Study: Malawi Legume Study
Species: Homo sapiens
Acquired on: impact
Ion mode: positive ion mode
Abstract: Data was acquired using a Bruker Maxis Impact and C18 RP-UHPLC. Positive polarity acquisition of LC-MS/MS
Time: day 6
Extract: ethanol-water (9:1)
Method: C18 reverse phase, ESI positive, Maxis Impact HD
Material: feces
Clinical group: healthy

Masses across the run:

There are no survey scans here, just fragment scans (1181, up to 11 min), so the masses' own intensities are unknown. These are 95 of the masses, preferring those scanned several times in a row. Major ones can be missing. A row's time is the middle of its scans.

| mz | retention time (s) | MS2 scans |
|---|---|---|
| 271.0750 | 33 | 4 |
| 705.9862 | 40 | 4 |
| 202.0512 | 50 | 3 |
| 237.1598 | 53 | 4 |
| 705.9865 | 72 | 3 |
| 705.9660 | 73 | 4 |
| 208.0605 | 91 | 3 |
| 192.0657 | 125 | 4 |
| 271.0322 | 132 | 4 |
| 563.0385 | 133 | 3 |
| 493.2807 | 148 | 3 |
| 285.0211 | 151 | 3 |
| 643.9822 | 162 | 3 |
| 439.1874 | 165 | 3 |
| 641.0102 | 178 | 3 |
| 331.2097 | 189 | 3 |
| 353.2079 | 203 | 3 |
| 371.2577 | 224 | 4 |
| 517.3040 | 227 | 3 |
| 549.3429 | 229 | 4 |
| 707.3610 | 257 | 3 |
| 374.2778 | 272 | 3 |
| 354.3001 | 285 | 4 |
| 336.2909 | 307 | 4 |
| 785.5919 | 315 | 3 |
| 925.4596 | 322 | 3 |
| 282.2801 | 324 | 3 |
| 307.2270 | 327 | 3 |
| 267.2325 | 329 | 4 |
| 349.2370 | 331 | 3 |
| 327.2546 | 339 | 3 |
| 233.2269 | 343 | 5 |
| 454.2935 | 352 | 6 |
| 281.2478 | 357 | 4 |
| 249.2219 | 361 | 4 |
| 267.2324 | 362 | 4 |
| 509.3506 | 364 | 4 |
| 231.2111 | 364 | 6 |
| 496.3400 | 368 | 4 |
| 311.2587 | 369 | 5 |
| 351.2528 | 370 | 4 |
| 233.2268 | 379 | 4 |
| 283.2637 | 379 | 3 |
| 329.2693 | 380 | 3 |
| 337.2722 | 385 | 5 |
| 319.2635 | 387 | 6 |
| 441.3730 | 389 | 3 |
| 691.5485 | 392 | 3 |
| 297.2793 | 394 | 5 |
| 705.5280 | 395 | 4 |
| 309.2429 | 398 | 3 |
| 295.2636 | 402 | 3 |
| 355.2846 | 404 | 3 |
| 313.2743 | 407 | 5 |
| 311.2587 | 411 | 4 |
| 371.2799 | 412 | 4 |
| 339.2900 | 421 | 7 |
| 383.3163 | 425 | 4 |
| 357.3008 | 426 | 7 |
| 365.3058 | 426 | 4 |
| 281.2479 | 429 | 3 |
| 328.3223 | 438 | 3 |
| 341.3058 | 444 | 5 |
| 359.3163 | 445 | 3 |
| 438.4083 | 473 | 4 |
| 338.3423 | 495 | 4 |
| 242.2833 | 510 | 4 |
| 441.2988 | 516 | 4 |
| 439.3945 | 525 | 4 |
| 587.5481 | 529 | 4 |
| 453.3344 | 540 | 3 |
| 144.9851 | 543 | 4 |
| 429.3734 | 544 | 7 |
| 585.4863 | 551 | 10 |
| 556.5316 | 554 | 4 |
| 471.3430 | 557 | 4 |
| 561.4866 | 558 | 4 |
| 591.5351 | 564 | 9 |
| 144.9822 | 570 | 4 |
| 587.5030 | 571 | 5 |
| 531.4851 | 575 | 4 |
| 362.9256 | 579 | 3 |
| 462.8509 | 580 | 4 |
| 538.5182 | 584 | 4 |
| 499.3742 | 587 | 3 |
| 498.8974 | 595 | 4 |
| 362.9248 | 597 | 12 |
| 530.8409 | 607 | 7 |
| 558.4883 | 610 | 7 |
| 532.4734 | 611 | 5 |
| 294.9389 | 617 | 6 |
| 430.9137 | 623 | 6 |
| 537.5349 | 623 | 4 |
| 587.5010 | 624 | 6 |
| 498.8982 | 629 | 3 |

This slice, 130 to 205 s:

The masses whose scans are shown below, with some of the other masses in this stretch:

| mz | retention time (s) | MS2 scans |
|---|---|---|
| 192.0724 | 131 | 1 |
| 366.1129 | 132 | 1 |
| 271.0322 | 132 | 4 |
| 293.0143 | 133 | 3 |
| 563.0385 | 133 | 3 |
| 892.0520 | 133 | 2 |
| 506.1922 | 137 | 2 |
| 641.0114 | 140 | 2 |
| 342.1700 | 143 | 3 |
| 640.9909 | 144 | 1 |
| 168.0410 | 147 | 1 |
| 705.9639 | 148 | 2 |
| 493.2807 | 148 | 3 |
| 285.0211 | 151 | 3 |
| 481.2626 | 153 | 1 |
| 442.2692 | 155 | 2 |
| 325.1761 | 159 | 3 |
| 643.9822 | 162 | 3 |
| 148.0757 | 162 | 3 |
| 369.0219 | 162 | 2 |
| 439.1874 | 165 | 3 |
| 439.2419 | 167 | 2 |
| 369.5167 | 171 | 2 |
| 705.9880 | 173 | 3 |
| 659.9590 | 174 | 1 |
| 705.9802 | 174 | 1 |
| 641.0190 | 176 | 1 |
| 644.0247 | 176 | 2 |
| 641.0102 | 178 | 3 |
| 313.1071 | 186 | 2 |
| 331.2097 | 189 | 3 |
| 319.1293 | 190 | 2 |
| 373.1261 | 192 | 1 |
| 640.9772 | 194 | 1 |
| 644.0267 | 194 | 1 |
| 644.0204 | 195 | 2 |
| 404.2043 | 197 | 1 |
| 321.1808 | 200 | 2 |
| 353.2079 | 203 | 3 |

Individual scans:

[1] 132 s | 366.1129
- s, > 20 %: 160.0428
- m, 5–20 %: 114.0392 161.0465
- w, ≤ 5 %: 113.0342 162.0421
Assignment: C16H20N3O5S+; most likely C16H19N3O5S as [M+H]+. No structure assigned.
Assigned peaks: 160.0428: C6H10NO2S+ | 113.0342: C4H5N2O2+
Structure candidates for C16H19N3O5S [M+H]+, most likely first: Amoxicillin, CC1(C)SC2C(NC(=O)C(N)c3ccc(O)cc3)C(=O)N2C1C(=O)O, p=10% | amoxicillin diketopiperazine, CC1(C)SC(C2NC(=O)C(c3ccc(O)cc3)NC2=O)NC1C(=O)O, p=5% | other, p=85%

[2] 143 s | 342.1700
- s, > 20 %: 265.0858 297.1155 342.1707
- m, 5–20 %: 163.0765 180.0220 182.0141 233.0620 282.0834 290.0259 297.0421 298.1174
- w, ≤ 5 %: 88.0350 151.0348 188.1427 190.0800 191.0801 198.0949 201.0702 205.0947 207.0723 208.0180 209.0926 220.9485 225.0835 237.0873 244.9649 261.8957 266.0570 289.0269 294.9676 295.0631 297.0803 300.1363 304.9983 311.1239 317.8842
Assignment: Ion formula C20H24NO4+; adduct and structure open.

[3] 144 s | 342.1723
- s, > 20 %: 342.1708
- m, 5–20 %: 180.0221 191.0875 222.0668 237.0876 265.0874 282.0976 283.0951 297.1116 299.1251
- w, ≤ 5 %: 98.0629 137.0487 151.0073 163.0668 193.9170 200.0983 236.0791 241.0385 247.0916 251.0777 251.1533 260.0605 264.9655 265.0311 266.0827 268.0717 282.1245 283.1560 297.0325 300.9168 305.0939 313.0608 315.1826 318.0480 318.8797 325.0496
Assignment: Ion formula C20H24NO4+; adduct and structure open. This scan alone may not settle the call.

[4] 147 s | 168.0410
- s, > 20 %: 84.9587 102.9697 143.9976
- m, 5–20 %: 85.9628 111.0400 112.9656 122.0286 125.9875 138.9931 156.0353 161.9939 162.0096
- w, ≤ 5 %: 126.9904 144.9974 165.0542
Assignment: Ion formula probably C9H7NNaO+. This ion alone may not settle the call. Much of the strong signal is not assigned to this ion.

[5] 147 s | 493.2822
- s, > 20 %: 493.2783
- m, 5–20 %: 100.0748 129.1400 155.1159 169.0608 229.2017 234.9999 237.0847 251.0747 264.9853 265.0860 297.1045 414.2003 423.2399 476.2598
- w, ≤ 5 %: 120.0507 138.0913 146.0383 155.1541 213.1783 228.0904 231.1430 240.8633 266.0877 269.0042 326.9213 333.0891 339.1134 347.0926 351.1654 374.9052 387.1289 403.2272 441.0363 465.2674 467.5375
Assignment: Ion formula C28H37N4O4+; adduct and structure open. This scan alone may not settle the call.

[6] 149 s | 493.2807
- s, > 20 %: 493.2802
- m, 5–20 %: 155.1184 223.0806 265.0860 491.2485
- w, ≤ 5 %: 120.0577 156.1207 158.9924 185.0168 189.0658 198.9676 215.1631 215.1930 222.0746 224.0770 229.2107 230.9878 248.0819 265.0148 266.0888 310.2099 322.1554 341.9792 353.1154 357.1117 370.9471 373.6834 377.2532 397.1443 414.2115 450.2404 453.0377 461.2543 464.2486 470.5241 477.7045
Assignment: Ion formula C28H37N4O4+; adduct and structure open. This scan alone may not settle the call.

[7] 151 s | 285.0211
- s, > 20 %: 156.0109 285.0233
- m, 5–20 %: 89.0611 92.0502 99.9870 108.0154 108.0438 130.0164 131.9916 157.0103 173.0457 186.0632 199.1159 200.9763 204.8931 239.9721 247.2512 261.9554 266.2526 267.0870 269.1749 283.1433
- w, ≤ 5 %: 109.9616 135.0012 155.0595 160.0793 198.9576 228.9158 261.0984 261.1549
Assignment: Tentatively Sulfachloropyridazine, Nc1ccc(S(=O)(=O)Nc2ccc(Cl)nn2)cc1 (C10H9ClN4O2S, [M+H]+). Likely class: Benzene and substituted derivatives.
Assigned peaks: 285.0233: C10H10ClN4O2S+ (precursor) | 200.9763: C8H6ClO2S+ (loss of C2H4N4) | 173.0457: C8H5N4O+ | 156.0109: C6H6NO2S+ | 155.0595: C10H7N2+ | 130.0164: C4H5ClN3+ | 108.0438: C6H6NO+ | 92.0502: C6H6N+
Structure candidates for C10H9ClN4O2S [M+H]+, most likely first: Sulfachloropyridazine, Nc1ccc(S(=O)(=O)Nc2ccc(Cl)nn2)cc1, p=56% | Sulfaclozine, Nc1ccc(S(=O)(=O)Nc2cncc(Cl)n2)cc1, p=38% | other, p=6%

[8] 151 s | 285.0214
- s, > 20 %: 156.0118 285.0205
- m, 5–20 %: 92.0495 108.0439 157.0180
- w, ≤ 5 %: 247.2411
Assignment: Likely Sulfachloropyridazine, Nc1ccc(S(=O)(=O)Nc2ccc(Cl)nn2)cc1 (C10H9ClN4O2S, [M+H]+). Likely class: Benzene and substituted derivatives.
Assigned peaks: 285.0205: C10H10ClN4O2S+ (precursor) | 156.0118: C6H6NO2S+ | 108.0439: C6H6NO+ | 92.0495: C6H6N+
Structure candidates for C10H9ClN4O2S [M+H]+, most likely first: Sulfachloropyridazine, Nc1ccc(S(=O)(=O)Nc2ccc(Cl)nn2)cc1, p=87% | Sulfaclozine, Nc1ccc(S(=O)(=O)Nc2cncc(Cl)n2)cc1, p=4% | other, p=9%

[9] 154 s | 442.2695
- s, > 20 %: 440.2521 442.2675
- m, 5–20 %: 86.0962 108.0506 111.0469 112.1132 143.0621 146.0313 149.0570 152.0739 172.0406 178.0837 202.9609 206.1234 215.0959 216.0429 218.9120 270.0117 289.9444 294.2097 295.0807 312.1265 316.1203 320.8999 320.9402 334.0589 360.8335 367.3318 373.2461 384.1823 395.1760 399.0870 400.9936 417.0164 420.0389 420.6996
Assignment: Ion formula C25H36N3O4+; adduct and structure open. This scan alone may not settle the call.

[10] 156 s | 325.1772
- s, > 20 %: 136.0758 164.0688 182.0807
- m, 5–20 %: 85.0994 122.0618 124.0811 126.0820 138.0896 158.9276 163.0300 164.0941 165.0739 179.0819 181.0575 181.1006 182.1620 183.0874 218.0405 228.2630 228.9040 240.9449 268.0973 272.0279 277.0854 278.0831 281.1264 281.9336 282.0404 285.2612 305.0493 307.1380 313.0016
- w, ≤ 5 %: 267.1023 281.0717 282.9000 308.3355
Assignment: C16H25N2O5+; most likely C16H24N2O5 as [M+H]+. No structure assigned. This scan alone may not settle the call.
Assigned peaks: 182.0807: C9H12NO3+ | 181.1006: C14H13+ | 179.0819: C9H11N2O2+ | 136.0758: C8H10NO+

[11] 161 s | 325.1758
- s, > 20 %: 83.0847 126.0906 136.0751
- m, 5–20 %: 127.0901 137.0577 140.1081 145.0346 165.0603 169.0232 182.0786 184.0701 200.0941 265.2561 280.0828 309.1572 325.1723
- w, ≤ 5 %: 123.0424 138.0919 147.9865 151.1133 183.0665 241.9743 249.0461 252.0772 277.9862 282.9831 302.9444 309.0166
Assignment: Ion formula probably C16H25N2O5+. This scan alone may not settle the call.
Assigned peaks: 325.1723: C16H25N2O5+ (precursor) | 169.0232: C6H5N2O4+ | 138.0919: C8H12NO+ | 136.0751: C8H10NO+ | 126.0906: C7H12NO+ | 83.0847: C6H11+

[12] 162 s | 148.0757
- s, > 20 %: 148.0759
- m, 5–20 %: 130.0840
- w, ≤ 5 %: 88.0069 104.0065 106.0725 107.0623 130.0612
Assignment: Ion formula probably C9H10NO+.

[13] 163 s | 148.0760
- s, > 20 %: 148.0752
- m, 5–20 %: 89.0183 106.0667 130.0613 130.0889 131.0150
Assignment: Ion formula probably C9H10NO+. This scan alone may not settle the call.

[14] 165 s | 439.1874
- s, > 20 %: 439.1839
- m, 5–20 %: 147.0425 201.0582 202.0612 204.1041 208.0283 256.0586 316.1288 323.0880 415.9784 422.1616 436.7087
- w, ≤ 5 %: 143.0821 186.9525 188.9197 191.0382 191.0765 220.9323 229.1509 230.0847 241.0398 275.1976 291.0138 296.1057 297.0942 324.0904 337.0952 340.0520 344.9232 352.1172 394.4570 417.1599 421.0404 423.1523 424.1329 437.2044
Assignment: Ion formula probably C24H27N2O6+. This scan alone may not settle the call.

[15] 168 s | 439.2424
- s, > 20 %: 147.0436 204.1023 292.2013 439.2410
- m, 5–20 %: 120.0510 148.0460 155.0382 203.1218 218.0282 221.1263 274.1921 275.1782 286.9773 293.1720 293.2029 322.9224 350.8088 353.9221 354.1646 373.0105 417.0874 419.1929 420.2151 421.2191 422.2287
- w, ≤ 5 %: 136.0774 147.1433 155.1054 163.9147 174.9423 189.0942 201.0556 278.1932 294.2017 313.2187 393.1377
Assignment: Ion formula probably C25H32N3O4+. The selected precursor is its M+1 isotope peak.

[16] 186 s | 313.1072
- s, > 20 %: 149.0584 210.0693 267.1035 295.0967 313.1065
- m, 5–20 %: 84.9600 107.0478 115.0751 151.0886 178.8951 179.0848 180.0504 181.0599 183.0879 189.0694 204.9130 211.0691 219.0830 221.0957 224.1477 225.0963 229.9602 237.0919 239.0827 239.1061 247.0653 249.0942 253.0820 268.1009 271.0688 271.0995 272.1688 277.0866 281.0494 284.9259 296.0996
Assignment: C18H17O5+; most likely C18H16O5 as [M+H]+. No structure assigned.
Assigned peaks: 313.1065: C18H17O5+ (precursor) | 295.0967: C18H15O4+ (loss of H2O) | 277.0866: C18H13O3+ (loss of 2 H2O) | 239.1061: C16H15O2+ (loss of C2H2O3) | 237.0919: C16H13O2+ (loss of C2H4O3) | 221.0957: C16H13O+ (loss of C2H4O4) | 189.0694: C15H9+ | 179.0848: C14H11+ | 149.0584: C9H9O2+ | 115.0751: C6H11O2+ | 107.0478: C7H7O+

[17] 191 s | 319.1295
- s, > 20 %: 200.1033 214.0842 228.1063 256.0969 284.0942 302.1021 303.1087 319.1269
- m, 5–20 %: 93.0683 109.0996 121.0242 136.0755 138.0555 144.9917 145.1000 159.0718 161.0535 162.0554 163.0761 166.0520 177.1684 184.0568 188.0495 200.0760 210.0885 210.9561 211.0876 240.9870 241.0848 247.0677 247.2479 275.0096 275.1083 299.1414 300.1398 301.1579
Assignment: Ion formula probably C16H19N2O5+.
Assigned peaks: 319.1269: C16H19N2O5+ (precursor) | 302.1021: C16H16NO5+ (loss of NH3) | 256.0969: C15H14NO3+ (loss of CH5NO2) | 241.0848: C15H13O3+ (loss of CH6N2O2) | 211.0876: C13H11N2O+ | 163.0761: C10H11O2+ | 162.0554: C9H8NO2+ | 145.1000: C11H13+ | 138.0555: C7H8NO2+ | 136.0755: C8H10NO+ | 121.0242: C2H5N2O4+

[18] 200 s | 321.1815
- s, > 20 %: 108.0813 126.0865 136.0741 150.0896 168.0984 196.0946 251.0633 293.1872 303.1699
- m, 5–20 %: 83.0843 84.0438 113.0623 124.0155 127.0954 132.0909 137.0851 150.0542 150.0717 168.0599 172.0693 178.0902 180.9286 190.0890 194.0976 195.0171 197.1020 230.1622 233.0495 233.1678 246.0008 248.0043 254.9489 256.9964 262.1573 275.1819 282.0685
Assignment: Ion formula C17H25N2O4+; adduct and structure open. This scan alone may not settle the call.

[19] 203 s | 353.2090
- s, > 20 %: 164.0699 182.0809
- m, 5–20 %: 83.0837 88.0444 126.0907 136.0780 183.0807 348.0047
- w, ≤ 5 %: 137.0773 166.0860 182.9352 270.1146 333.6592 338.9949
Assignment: Ranked ion formulas (unconfirmed): C18H29N2O5+ 0.09. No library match.

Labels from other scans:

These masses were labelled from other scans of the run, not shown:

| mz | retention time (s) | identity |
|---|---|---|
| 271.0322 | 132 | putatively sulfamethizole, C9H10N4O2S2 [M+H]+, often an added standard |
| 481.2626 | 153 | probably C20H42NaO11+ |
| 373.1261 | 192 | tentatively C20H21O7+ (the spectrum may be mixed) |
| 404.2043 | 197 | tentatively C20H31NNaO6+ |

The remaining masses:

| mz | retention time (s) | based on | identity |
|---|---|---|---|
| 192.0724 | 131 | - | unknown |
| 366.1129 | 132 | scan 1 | probably C16H19N3O5S [M+H]+ |
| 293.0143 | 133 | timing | probably [M+Na]+ of the molecule that gives 271.0322 (putatively sulfamethizole), often an added standard |
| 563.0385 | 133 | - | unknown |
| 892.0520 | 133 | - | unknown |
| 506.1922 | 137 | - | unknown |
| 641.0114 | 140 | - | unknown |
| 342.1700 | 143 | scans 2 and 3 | probably C20H24NO4+ |
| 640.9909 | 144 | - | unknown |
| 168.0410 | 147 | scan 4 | tentatively C9H7NNaO+ (the spectrum may be mixed) |
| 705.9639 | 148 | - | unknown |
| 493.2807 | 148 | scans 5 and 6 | probably C28H37N4O4+ |
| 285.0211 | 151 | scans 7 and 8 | likely Sulfachloropyridazine, C10H9ClN4O2S [M+H]+, often an added standard |
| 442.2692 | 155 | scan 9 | probably C25H36N3O4+ |
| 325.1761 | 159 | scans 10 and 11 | probably C16H24N2O5 [M+H]+ |
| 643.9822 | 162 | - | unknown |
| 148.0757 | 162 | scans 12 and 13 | tentatively C9H10NO+ |
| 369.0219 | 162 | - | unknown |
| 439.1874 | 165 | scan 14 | tentatively C24H27N2O6+ |
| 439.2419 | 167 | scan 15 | perhaps an isotope peak of C25H32N3O4+ |
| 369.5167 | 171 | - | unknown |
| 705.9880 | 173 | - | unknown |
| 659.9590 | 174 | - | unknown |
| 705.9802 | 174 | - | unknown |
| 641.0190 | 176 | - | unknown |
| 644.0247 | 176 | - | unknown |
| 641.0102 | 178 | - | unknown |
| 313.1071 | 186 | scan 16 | probably C18H16O5 [M+H]+ |
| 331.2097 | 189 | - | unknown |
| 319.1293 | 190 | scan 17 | tentatively C16H19N2O5+ |
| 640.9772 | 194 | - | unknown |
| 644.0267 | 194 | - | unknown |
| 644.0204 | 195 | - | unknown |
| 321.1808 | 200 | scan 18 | probably C17H25N2O4+ |
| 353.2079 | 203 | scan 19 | unknown |

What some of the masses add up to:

- At 132 s, 2 masses probably come from one molecule, putatively sulfamethizole (C9H10N4O2S2), often an added standard: 271.0322 [M+H]+ and 293.0143 [M+Na]+.